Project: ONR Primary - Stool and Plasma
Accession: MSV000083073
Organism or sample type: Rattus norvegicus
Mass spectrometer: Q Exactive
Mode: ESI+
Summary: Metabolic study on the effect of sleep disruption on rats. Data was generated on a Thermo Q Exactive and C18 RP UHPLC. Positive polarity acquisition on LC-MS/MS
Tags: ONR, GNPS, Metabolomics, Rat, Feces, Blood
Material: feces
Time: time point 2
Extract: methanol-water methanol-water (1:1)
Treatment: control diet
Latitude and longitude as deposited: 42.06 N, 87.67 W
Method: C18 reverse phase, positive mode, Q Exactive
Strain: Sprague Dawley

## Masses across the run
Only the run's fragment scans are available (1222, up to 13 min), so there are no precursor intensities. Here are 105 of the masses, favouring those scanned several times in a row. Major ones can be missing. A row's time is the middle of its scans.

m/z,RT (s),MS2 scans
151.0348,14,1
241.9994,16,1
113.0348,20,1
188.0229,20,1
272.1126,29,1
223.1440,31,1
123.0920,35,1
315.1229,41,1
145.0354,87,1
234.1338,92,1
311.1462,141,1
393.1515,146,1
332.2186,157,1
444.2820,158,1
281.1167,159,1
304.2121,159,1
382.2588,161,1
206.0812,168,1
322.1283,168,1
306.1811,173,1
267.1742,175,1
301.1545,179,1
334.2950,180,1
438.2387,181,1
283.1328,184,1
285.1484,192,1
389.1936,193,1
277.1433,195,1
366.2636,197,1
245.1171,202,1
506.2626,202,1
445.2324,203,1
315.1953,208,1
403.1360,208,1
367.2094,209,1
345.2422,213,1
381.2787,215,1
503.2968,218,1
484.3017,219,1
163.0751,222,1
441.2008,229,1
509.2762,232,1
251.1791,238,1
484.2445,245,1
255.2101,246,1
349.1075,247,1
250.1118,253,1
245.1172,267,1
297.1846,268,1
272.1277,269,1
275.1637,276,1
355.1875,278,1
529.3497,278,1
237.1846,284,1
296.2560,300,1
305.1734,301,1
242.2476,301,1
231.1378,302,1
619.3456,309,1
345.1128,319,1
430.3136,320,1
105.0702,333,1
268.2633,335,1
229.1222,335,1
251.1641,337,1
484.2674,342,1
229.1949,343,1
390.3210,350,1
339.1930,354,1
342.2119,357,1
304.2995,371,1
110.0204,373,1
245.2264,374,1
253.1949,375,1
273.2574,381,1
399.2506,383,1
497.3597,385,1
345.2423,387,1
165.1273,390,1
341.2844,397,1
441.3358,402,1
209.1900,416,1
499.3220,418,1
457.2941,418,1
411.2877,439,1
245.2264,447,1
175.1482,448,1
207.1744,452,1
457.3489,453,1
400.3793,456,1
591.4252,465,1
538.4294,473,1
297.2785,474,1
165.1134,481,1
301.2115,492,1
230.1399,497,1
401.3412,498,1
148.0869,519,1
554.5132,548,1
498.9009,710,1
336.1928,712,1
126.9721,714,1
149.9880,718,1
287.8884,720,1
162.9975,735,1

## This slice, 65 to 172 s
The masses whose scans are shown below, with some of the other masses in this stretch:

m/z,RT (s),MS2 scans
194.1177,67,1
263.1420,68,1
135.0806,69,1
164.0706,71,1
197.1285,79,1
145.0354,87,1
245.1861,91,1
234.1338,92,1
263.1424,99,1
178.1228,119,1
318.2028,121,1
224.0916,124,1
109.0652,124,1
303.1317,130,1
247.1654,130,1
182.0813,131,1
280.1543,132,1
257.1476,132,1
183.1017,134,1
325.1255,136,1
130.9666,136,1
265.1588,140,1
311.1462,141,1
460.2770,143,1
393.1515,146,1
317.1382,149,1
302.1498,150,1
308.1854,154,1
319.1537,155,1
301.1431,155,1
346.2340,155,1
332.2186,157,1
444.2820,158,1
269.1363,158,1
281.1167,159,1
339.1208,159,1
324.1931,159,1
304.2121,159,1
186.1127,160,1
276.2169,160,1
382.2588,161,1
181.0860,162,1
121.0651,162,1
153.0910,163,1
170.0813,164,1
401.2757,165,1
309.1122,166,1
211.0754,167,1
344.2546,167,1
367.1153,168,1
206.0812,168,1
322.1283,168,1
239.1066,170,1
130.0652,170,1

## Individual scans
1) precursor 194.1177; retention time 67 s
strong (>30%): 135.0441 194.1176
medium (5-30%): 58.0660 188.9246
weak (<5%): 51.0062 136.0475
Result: Likely formula C11H15NO2 ([M+H]+, ion C11H16NO2+).
Candidates for C11H15NO2 [M+H]+, with the chance of each:
1,3-Benzodioxolylbutanamine, CCC(N)Cc1ccc2c(c1)OCO2 0.10
CNC(C)Cc1cccc(C(=O)O)c1 (in silico) 0.05
3-[[ethyl(methyl)amino]methyl]benzoic acid, CCN(C)Cc1cccc(C(=O)O)c1 0.03
not listed 0.82

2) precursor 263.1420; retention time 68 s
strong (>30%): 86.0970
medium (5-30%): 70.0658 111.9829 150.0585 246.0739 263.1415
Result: Likely formula C11H22N2O3S ([M+H]+, ion C11H23N2O3S+).

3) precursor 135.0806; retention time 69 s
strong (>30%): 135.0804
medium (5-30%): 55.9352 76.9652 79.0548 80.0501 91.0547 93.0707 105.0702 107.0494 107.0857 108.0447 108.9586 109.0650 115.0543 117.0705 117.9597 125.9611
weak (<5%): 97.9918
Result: Ion formula C9H11O+; adduct and structure open.

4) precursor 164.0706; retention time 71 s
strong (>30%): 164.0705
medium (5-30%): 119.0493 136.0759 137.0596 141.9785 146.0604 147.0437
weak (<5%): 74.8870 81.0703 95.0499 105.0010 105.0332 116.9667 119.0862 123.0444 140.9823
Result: Ion formula C9H10NO2+; adduct and structure open.

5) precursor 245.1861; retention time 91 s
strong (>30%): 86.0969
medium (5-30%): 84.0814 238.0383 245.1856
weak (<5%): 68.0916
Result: Likely formula C12H24N2O3 ([M+H]+, ion C12H25N2O3+).
Candidates for C12H24N2O3 [M+H]+, with the chance of each:
H-Leu-Ile-OH, CCC(C)C(NC(=O)C(N)CC(C)C)C(=O)O 0.08
Leucylleucine, CC(C)CC(N)C(=O)NC(CC(C)C)C(=O)O 0.05
CCC(C)C(NC(=O)C(N)C(C)(C)C)C(=O)O 0.04
CCN(CC)CCC(=O)NC(C(=O)O)C(C)C (in silico) 0.03
not listed 0.80

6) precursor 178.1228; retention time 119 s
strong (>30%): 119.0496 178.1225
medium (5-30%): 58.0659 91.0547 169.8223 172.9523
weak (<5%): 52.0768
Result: Ion formula C11H16NO+; adduct and structure open.
Candidates for C11H16NO [M]+, with the chance of each:
(3-formylphenyl)methyl-trimethylazanium, C[N+](C)(C)Cc1cccc(C=O)c1 0.34
(2-formylphenyl)methyl-trimethylazanium, C[N+](C)(C)Cc1ccccc1C=O 0.27
trimethyl(phenacyl)azanium, C[N+](C)(C)CC(=O)c1ccccc1 0.16
(4-formylphenyl)methyl-trimethylazanium, C[N+](C)(C)Cc1ccc(C=O)cc1 0.04
not listed 0.19

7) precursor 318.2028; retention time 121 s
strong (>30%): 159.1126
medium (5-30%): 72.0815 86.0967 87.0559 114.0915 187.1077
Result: Likely formula C14H27N3O5 ([M+H]+, ion C14H28N3O5+).
Candidates for C14H27N3O5 [M+H]+, with the chance of each:
Ser-Val-Leu, CC(C)CC(NC(=O)C(NC(=O)C(N)CO)C(C)C)C(=O)O 0.15
Ser-Val-Ile, CCC(C)C(NC(=O)C(NC(=O)C(N)CO)C(C)C)C(=O)O 0.12
not listed 0.73

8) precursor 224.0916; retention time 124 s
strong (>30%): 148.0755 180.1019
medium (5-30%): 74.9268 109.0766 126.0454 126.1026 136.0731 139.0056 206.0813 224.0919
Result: Ion formula C11H14NO4+; adduct and structure open.

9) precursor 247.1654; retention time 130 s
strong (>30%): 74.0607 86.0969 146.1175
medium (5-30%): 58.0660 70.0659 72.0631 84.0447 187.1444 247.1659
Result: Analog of Thr-Ile (CCC(C)C(NC(=O)C(N)C(C)O)C(=O)O); mass difference +14.0157, +CH2. That gives C11H22N2O4 ([M+H]+). The link is tentative.

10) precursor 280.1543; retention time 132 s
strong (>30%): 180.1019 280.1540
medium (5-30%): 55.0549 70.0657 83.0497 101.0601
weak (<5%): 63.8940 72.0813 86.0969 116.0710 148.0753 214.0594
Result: Ion formula C15H22NO4+; adduct and structure open.

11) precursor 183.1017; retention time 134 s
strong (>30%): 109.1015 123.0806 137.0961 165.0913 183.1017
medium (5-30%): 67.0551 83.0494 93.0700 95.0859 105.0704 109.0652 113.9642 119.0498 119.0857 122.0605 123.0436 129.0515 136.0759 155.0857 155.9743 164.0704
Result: Likely formula C10H14O3 ([M+H]+, ion C10H15O3+).

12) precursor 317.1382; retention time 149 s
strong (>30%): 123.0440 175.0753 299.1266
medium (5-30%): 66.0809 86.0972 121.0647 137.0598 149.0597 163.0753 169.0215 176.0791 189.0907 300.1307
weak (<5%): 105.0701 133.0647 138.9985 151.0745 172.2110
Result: Ion formula C18H21O5+; adduct and structure open.

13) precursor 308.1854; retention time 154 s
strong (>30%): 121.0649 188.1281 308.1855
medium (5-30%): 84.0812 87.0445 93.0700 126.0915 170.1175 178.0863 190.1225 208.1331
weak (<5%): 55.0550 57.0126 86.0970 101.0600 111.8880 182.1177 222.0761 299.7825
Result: Ion formula C17H26NO4+; adduct and structure open.

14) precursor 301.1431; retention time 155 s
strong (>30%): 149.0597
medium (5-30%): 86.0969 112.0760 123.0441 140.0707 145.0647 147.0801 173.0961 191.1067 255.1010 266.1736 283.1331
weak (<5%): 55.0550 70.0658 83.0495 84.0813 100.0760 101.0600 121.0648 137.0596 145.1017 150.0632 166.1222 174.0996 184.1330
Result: Ion formula C18H21O4+; adduct and structure open.

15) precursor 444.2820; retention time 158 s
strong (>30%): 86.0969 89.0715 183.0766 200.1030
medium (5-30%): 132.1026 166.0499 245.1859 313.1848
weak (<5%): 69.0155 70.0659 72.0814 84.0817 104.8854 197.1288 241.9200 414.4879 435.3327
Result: Likely formula C20H37N5O6 ([M+H]+, ion C20H38N5O6+).
Candidates for C20H37N5O6 [M+H]+, with the chance of each:
CC(C)CC(NC(=O)C(CC(C)C)NC(=O)C(CCC(N)=O)NC(=O)C(C)N)C(=O)O (in silico) 0.07
CCC(C)C(NC(=O)C(CC(C)C)NC(=O)C(CCC(N)=O)NC(=O)C(C)N)C(=O)O (in silico) 0.03
not listed 0.90

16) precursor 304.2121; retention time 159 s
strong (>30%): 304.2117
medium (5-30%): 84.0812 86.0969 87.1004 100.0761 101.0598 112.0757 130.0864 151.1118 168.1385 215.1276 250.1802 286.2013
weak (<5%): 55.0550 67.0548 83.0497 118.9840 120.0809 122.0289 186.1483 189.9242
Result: Likely formula C15H29NO5 ([M+H]+, ion C15H30NO5+).

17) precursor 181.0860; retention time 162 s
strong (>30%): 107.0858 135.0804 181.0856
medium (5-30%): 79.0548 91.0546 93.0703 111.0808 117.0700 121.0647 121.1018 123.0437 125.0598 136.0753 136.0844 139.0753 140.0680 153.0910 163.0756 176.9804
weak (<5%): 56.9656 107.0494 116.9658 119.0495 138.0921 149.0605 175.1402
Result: Ion formula C10H13O3+; adduct and structure open.

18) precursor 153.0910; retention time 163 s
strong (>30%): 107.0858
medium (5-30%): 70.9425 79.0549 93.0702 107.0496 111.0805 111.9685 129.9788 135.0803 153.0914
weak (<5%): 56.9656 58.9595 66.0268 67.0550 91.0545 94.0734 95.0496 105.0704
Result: Ion formula C9H13O2+; adduct and structure open.

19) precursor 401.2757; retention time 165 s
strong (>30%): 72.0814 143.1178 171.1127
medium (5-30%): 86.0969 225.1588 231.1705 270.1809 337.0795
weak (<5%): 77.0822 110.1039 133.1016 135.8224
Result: Likely formula C19H36N4O5 ([M+H]+, ion C19H37N4O5+).
Candidates for C19H36N4O5 [M+H]+, with the chance of each:
CC(C)CC(NC(=O)C(NC(=O)C(C)NC(=O)C(N)C(C)C)C(C)C)C(=O)O (in silico) 0.14
CCC(C)C(NC(=O)C(NC(=O)C(C)NC(=O)C(N)C(C)C)C(C)C)C(=O)O 0.11
not listed 0.75

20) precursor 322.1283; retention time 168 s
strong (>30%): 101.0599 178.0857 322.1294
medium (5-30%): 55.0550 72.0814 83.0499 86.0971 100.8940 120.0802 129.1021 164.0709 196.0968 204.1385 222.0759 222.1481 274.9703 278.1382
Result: Ion formula C16H20NO6+; adduct and structure open.

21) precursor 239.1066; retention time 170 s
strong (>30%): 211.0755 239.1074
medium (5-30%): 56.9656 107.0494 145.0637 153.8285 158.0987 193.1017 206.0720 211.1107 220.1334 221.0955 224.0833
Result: Mass differences fit H2O to 221.0955, C2H4 to 211.0755, CH2O2 to 193.1017. Ion formula C16H15O2+; adduct and structure open.

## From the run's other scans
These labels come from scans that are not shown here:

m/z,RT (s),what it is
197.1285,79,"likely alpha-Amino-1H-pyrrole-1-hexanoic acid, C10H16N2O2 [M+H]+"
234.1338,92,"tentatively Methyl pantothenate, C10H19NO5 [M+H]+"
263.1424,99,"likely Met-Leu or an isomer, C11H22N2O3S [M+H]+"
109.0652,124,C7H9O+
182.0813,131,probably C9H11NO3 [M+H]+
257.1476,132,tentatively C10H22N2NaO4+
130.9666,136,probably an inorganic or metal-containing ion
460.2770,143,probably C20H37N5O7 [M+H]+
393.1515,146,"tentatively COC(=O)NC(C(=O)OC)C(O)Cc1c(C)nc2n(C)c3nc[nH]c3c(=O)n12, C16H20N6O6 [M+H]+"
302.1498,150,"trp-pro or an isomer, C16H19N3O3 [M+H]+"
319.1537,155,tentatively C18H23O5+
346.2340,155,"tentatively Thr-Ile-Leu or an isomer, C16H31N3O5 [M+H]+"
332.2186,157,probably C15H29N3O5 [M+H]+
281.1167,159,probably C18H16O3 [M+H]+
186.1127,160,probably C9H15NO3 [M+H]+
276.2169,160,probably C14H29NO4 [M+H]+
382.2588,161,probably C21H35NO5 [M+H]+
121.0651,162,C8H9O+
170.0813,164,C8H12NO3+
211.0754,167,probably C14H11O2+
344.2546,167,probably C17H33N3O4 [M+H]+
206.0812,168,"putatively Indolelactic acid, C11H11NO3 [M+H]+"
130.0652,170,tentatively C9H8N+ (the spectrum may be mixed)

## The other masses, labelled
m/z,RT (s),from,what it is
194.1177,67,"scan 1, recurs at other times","probably C11H15NO2 [M+H]+ (perhaps background, or a peak's tail)"
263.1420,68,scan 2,probably C11H22N2O3S [M+H]+
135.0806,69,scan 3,C9H11O+
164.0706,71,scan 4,C9H10NO2+
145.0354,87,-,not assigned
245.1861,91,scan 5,probably C12H24N2O3 [M+H]+
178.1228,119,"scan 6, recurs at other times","C11H16NO+ (perhaps background, or a peak's tail)"
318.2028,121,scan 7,probably C14H27N3O5 [M+H]+
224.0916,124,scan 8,C11H14NO4+
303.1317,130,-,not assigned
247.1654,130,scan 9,probably C11H22N2O4 [M+H]+
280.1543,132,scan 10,C15H22NO4+
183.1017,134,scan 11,probably C10H14O3 [M+H]+
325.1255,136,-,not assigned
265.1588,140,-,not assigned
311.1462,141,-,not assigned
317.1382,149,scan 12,C18H21O5+
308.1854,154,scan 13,C17H26NO4+
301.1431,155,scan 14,C18H21O4+
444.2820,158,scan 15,probably C20H37N5O6 [M+H]+
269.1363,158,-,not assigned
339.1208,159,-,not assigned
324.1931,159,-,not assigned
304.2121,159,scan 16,probably C15H29NO5 [M+H]+
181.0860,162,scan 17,C10H13O3+
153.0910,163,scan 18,C9H13O2+
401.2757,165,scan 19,probably C19H36N4O5 [M+H]+
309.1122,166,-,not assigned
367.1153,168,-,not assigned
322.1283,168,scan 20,C16H20NO6+
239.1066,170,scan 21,probably C16H15O2+